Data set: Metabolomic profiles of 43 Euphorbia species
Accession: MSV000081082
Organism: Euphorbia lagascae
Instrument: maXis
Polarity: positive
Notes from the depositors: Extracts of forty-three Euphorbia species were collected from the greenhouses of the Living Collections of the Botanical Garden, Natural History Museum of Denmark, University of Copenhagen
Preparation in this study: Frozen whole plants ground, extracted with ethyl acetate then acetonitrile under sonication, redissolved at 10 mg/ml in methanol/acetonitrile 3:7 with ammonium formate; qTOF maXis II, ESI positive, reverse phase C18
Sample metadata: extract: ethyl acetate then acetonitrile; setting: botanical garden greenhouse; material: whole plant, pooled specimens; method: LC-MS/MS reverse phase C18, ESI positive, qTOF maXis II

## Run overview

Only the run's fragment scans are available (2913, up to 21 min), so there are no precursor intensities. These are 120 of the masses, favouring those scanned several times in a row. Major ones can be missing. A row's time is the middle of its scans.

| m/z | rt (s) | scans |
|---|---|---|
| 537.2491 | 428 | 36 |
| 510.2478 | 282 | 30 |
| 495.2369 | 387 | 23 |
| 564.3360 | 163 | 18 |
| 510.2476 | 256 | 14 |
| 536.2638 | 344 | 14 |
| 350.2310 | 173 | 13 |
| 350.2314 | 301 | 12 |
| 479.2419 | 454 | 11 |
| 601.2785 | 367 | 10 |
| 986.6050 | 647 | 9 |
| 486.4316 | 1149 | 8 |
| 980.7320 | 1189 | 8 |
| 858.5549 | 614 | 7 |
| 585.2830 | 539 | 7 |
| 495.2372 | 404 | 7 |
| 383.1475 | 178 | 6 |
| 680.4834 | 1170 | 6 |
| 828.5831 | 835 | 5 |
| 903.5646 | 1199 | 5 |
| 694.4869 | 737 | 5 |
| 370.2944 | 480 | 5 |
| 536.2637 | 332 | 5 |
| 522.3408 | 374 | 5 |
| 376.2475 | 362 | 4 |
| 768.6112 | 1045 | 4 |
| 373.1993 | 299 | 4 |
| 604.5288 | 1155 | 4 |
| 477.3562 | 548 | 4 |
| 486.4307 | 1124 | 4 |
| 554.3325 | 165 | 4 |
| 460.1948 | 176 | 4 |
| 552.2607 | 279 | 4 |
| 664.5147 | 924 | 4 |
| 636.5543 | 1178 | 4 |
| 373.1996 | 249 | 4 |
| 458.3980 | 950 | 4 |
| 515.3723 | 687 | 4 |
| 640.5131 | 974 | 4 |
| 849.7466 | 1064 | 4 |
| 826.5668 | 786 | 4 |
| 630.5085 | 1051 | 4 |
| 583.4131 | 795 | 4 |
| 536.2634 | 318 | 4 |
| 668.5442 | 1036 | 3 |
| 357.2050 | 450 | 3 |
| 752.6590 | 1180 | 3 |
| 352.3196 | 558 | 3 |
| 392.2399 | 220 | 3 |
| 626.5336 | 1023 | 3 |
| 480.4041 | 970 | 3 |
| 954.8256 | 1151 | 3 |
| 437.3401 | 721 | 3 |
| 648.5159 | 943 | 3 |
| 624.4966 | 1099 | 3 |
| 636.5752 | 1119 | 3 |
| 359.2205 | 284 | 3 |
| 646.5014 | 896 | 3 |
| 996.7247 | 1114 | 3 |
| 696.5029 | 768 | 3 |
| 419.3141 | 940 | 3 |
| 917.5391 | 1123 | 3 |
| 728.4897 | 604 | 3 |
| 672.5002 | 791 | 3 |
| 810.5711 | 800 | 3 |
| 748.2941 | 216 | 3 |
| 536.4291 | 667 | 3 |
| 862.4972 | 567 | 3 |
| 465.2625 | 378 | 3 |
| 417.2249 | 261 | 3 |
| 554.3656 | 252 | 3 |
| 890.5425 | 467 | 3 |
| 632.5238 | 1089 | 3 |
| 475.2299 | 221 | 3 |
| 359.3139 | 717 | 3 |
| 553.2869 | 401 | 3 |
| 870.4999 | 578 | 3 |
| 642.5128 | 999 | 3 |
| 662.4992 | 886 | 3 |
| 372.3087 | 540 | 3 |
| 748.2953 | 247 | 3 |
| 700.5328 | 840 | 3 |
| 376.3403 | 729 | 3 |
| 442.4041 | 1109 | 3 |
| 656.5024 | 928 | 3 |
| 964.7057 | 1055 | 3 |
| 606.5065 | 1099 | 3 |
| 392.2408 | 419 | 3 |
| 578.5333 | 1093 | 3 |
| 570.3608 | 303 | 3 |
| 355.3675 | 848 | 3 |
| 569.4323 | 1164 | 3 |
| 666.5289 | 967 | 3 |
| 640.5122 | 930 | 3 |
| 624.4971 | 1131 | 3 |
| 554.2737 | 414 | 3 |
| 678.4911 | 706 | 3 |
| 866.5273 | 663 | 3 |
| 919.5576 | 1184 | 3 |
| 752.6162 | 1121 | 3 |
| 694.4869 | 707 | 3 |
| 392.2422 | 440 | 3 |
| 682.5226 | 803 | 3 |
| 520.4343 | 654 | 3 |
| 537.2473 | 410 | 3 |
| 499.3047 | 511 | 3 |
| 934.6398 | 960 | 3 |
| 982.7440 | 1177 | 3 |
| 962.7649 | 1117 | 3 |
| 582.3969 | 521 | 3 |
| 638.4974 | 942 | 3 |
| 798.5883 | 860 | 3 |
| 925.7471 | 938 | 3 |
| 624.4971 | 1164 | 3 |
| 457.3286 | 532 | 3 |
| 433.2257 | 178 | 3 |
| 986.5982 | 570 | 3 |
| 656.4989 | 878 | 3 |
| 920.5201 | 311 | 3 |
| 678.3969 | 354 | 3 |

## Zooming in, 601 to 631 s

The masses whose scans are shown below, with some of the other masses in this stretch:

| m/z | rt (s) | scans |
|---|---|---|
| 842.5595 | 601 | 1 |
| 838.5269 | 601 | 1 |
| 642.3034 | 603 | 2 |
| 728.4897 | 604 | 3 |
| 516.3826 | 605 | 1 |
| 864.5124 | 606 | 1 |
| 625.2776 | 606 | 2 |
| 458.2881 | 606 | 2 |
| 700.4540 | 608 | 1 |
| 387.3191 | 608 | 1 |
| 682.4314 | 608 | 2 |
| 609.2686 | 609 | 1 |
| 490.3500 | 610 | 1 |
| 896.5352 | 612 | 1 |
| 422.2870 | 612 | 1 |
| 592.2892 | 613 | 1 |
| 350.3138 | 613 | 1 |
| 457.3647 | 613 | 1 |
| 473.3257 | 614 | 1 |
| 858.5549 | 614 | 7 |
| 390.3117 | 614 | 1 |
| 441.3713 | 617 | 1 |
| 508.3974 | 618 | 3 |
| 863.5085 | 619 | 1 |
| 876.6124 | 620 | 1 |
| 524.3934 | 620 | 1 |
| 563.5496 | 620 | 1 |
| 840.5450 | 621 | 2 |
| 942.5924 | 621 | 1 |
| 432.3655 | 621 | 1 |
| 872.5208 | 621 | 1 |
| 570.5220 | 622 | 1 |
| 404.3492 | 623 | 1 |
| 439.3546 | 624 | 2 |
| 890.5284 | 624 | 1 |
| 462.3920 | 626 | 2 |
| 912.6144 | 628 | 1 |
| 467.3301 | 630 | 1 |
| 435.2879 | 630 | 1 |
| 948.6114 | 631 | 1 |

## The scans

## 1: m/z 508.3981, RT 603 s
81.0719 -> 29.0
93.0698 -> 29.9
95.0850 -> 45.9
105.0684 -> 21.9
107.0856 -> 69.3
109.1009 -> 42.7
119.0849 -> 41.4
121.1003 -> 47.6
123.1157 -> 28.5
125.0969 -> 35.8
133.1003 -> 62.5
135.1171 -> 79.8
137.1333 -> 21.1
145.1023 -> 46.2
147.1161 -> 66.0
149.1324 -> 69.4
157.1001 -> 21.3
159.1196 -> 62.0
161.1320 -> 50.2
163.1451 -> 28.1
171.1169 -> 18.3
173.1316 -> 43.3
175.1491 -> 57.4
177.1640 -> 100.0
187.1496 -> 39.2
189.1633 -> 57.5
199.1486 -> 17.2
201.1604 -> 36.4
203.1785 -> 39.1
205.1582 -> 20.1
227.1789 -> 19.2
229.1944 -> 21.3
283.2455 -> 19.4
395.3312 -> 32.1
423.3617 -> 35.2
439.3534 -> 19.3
Ion C30H54NO5+, likely [M+NH4]+ of C30H50O5; structure open.

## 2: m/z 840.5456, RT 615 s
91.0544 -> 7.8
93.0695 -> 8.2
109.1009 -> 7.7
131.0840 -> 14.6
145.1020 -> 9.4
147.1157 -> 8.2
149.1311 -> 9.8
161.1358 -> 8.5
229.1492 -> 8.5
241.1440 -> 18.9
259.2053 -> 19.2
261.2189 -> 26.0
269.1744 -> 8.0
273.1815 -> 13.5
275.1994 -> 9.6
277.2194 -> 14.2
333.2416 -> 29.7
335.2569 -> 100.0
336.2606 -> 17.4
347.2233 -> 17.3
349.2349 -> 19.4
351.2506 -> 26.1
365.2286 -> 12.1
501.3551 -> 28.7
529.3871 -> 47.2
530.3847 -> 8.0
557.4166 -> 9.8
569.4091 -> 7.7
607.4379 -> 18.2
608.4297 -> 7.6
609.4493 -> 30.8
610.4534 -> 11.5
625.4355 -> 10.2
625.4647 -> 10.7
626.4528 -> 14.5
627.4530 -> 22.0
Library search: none. No confident formula. By mass alone: 131.0840 C10H11+, 109.1009 C8H13+, 93.0695 C7H9+, 91.0544 C7H7+.

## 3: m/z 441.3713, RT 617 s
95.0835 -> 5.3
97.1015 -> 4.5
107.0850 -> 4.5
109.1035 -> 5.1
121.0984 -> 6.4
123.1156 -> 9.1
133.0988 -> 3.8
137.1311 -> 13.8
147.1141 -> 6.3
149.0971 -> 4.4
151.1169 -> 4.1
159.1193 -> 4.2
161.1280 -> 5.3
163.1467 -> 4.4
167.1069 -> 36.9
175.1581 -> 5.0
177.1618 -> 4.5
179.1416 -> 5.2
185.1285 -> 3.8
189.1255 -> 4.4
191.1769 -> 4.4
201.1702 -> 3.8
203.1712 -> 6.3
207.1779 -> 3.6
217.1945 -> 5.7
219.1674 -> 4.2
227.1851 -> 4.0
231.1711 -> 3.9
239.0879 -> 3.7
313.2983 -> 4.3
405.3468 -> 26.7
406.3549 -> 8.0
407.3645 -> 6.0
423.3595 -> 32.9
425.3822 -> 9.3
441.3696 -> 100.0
The ion is C30H49O2+.

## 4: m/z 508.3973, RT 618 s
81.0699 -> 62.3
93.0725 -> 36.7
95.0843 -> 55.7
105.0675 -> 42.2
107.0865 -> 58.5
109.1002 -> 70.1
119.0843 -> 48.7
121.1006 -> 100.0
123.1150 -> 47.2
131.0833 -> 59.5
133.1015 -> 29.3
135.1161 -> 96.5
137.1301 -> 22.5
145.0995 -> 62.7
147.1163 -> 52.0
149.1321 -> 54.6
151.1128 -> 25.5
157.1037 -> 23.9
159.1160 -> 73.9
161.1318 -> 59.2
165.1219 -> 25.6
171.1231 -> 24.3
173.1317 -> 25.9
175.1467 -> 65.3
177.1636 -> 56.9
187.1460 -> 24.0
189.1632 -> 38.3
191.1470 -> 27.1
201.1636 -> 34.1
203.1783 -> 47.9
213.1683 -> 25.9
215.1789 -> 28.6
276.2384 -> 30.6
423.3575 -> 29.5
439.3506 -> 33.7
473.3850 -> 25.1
The ion is C30H54NO5+.
Peaks: m/z 81.0699 C6H9+; m/z 95.0843 C7H11+; m/z 109.1002 C8H13+; m/z 119.0843 C9H11+; m/z 123.1150 C9H15+; m/z 145.0995 C11H13+; m/z 159.1160 C12H15+; m/z 173.1317 C13H17+; m/z 175.1467 C13H19+; m/z 187.1460 C14H19+; m/z 189.1632 C14H21+; m/z 203.1783 C15H23+; m/z 215.1789 C16H23+; m/z 473.3850 C30H51NO3+•

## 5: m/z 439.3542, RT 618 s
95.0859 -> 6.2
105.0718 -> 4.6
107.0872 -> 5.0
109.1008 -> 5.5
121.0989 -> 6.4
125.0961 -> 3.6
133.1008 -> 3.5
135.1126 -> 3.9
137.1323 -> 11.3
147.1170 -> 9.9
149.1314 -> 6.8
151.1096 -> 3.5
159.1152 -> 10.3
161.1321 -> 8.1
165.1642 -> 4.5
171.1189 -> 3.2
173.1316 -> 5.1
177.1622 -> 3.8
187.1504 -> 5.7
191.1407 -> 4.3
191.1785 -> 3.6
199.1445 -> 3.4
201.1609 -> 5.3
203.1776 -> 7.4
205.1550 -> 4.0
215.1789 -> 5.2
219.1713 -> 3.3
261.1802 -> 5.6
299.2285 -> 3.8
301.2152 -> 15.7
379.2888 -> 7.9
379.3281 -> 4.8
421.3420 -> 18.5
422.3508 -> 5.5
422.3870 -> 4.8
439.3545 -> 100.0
The ion is C30H47O2+.
Peaks: m/z 109.1008 C8H13+; m/z 137.1323 C10H17+; m/z 151.1096 C10H15O+; m/z 159.1152 C12H15+; m/z 173.1316 C13H17+; m/z 177.1622 C13H21+; m/z 191.1407 C13H19O+; m/z 191.1785 C14H23+; m/z 203.1776 C15H23+; m/z 215.1789 C16H23+; m/z 301.2152 C20H29O2+; m/z 421.3420 C30H45O+ loss of H2O; m/z 422.3508 C30H46O+•; m/z 439.3545 C30H47O2+ (precursor)

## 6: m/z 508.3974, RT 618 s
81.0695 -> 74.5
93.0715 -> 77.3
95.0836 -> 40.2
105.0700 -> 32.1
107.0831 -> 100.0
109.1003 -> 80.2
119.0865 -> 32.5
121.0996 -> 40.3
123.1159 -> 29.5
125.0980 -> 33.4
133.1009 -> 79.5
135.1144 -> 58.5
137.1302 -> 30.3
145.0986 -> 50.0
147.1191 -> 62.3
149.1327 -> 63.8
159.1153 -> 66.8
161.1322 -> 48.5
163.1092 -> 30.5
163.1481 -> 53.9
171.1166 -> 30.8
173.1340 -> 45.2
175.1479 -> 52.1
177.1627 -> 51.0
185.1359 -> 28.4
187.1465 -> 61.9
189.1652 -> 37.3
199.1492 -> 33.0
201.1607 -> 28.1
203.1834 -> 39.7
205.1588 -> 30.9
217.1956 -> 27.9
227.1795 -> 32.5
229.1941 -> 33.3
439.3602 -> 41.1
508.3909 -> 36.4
The ion is C30H54NO5+. A better scan would help confirm this.

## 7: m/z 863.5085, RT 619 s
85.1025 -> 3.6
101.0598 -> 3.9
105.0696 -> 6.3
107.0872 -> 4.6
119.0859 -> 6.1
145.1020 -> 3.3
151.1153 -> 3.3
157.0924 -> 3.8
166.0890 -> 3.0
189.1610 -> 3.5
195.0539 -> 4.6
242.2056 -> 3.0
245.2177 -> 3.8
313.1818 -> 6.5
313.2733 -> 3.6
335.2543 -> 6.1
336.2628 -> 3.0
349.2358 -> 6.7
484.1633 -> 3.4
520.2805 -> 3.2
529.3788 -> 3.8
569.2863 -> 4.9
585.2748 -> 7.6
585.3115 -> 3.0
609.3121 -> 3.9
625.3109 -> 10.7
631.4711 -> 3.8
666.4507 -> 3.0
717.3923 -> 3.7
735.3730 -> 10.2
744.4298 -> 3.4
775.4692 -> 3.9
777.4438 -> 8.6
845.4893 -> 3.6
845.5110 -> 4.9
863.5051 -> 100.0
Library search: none. No confident formula. By mass alone: 105.0696 C8H9+, 101.0598 C5H9O2+.

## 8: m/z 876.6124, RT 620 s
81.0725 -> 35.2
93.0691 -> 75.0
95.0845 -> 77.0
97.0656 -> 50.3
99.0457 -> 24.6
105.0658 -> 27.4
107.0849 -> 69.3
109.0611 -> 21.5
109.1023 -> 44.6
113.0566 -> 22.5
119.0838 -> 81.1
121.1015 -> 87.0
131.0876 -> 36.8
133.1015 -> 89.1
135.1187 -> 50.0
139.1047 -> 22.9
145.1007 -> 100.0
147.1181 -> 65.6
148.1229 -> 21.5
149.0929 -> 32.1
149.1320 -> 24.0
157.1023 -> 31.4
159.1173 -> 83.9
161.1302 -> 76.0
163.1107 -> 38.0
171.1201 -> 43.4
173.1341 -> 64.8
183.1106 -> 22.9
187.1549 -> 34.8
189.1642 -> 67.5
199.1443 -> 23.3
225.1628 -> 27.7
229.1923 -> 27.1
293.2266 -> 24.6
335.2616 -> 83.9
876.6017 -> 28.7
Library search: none. No confident formula. By mass alone: 163.1107 C11H15O+, 145.1007 C11H13+, 119.0838 C9H11+, 107.0849 C8H11+, 95.0845 C7H11+, 93.0691 C7H9+.

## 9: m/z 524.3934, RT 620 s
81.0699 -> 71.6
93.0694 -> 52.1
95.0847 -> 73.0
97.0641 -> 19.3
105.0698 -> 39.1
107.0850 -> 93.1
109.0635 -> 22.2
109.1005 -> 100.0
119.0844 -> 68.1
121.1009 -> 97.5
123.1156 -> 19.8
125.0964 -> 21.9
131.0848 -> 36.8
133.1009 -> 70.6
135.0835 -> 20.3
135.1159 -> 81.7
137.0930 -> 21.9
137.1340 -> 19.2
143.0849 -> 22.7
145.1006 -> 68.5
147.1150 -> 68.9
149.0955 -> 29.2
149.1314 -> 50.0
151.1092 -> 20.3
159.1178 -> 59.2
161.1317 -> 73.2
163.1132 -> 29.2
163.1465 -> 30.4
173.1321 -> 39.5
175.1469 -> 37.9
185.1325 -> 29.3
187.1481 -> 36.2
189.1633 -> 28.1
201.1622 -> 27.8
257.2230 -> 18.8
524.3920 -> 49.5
Ion C30H54NO6+, likely [M+NH4]+ of C30H50O6; structure open.
Peaks: m/z 81.0699 C6H9+; m/z 93.0694 C7H9+; m/z 95.0847 C7H11+; m/z 97.0641 C6H9O+; m/z 105.0698 C8H9+; m/z 107.0850 C8H11+; m/z 109.0635 C7H9O+; m/z 109.1005 C8H13+; m/z 119.0844 C9H11+; m/z 123.1156 C9H15+; m/z 131.0848 C10H11+; m/z 143.0849 C11H11+; m/z 145.1006 C11H13+; m/z 149.0955 C10H13O+; m/z 163.1465 C12H19+; m/z 175.1469 C13H19+; m/z 189.1633 C14H21+; m/z 201.1622 C15H21+; m/z 257.2230 C19H29+; m/z 524.3920 C30H54NO6+ (precursor)

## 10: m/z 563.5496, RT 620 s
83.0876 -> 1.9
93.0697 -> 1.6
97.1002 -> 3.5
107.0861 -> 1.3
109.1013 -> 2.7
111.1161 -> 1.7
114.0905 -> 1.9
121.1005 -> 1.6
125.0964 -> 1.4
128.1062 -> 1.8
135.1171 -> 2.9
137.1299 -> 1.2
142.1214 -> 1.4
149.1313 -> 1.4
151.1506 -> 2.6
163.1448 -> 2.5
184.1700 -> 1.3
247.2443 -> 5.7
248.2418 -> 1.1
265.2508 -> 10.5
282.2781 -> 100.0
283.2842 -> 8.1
The ion is C36H71N2O2+.
Peaks: m/z 265.2508 C18H33O+; m/z 282.2781 C18H36NO+

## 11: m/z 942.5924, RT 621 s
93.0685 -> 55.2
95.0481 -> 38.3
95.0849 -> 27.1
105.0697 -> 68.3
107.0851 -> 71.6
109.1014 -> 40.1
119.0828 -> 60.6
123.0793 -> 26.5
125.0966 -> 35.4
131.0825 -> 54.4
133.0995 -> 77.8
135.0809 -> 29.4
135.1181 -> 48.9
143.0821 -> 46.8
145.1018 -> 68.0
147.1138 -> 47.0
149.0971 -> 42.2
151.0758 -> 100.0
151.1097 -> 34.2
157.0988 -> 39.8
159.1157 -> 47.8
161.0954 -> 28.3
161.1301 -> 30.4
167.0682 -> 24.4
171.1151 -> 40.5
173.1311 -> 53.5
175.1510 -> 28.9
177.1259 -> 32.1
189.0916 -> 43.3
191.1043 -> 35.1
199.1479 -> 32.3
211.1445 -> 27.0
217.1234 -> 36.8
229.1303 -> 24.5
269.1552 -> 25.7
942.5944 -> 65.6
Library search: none. No confident formula. By mass alone: 173.1311 C13H17+, 171.1151 C13H15+, 159.1157 C12H15+, 107.0851 C8H11+, 105.0697 C8H9+, 95.0849 C7H11+, 93.0685 C7H9+.

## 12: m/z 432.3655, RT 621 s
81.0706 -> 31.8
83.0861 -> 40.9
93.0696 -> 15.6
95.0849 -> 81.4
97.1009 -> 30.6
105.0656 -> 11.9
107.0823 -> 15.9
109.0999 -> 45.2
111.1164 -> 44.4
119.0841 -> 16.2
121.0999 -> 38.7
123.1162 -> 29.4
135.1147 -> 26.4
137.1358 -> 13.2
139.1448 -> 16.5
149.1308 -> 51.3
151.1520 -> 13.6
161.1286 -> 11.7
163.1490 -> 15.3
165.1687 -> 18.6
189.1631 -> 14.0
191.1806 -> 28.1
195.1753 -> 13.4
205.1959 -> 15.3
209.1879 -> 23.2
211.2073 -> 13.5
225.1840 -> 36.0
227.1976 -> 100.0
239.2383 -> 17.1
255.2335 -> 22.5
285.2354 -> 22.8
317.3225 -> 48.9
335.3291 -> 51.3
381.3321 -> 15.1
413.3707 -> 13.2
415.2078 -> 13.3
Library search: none. Candidate ion formulas, none certain: C24H50NO5+, score 0.30. By mass alone: 123.1162 C9H15+, 119.0841 C9H11+, 111.1164 C8H15+, 109.0999 C8H13+, 97.1009 C7H13+, 95.0849 C7H11+, 93.0696 C7H9+.

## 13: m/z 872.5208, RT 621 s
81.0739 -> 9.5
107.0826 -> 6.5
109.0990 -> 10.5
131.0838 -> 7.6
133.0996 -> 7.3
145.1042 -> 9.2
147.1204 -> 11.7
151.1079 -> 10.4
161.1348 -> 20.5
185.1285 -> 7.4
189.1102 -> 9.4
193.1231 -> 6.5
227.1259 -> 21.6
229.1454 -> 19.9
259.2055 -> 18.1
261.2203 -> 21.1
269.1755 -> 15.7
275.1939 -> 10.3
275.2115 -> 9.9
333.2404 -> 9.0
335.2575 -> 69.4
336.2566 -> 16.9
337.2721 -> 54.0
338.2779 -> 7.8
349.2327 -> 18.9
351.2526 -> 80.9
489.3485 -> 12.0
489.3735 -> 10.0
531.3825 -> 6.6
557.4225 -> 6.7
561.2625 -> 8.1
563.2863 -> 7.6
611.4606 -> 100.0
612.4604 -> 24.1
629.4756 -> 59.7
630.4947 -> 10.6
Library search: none. No confident formula. By mass alone: 131.0838 C10H11+.

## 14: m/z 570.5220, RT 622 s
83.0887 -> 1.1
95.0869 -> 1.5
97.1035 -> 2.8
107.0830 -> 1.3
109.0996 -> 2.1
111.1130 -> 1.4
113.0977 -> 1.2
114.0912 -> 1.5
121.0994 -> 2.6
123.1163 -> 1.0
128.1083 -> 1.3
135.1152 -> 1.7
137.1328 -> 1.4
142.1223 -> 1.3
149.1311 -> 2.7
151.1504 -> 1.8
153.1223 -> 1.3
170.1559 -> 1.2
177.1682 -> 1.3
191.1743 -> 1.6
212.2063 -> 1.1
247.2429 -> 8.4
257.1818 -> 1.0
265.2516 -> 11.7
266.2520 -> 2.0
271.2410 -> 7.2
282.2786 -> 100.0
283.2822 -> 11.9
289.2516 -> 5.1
Tentative composition C38H68NO2+.

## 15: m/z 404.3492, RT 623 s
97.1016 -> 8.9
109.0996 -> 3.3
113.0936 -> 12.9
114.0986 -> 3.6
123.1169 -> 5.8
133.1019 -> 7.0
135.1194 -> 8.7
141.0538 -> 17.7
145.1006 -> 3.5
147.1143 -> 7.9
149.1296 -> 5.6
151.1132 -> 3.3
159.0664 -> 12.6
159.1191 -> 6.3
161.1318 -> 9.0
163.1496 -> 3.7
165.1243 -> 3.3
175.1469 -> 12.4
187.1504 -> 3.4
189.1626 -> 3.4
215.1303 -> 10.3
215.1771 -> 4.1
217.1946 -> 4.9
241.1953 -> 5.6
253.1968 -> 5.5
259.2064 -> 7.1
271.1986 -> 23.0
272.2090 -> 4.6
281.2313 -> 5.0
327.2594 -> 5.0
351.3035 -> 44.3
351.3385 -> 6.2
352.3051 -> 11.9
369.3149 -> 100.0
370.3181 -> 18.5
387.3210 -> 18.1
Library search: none. No confident formula. Precursor loses NH3 to 387.3210. By mass alone: 141.0538 C7H9O3+.

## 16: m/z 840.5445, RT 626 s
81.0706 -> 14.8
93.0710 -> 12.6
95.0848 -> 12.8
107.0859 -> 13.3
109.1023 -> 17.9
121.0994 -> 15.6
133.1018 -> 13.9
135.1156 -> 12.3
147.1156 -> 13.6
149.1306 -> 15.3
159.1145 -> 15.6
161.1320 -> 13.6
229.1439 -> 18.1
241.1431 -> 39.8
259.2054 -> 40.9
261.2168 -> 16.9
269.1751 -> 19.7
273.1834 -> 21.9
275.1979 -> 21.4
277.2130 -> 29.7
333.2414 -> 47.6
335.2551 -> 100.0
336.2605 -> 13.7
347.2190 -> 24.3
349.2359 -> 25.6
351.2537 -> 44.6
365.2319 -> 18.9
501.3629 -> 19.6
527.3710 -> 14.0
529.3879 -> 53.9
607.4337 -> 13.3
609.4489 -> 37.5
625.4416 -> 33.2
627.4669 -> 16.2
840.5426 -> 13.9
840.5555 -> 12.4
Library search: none. No confident formula. By mass alone: 95.0848 C7H11+.

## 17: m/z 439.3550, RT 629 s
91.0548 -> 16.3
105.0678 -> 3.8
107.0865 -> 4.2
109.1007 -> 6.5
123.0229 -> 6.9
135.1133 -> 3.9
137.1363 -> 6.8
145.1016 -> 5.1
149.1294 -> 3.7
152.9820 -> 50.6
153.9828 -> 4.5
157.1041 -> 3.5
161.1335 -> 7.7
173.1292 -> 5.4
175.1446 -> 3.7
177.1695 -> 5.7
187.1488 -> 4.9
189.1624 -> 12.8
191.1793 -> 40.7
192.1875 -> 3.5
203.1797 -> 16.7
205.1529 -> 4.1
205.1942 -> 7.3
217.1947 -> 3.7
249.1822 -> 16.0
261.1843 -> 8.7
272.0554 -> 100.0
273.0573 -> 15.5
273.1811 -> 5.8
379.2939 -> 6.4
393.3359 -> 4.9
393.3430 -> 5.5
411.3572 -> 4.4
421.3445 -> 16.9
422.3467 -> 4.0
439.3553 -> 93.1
The ion is C30H47O2+.

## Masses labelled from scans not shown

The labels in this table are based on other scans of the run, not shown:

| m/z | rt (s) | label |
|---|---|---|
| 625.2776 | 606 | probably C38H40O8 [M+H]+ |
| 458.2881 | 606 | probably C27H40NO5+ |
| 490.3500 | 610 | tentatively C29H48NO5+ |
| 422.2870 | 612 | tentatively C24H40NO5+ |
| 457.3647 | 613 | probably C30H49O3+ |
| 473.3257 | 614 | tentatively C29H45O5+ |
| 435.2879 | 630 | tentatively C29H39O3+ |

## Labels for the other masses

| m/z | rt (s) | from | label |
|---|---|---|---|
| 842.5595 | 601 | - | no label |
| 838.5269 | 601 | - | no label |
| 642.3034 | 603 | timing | probably [M+NH4]+ of the molecule that gives 625.2776 (C38H40O8) |
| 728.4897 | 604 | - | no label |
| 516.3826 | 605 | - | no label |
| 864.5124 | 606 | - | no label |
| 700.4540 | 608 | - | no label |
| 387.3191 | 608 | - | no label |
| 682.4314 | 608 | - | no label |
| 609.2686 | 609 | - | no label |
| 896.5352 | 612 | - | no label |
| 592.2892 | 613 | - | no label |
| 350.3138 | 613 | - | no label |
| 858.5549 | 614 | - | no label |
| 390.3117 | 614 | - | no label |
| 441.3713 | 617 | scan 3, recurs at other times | probably C30H49O2+ (perhaps background, or a peak's tail) |
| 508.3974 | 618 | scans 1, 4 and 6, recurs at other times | probably C30H50O5 [M+NH4]+ (perhaps background, or a peak's tail) |
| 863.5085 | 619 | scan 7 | no label |
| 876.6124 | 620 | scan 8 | no label |
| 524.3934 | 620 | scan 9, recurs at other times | probably C30H50O6 [M+NH4]+ (perhaps background, or a peak's tail) |
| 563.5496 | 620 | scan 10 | C36H71N2O2+ |
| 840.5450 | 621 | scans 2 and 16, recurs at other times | no label (perhaps background, or a peak's tail) |
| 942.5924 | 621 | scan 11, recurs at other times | no label (perhaps background, or a peak's tail) |
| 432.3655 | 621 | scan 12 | no label |
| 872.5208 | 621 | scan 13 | no label |
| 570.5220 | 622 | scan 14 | tentatively C38H68NO2+ |
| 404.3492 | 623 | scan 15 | no label |
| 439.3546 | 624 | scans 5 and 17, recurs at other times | C30H47O2+ (perhaps background, or a peak's tail) |
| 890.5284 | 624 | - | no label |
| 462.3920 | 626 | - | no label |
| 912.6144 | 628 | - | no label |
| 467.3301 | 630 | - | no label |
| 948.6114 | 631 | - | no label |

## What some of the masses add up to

- At 606 s, 2 masses probably come from one molecule, C38H40O8: 625.2776 [M+H]+ and 642.3034 [M+NH4]+.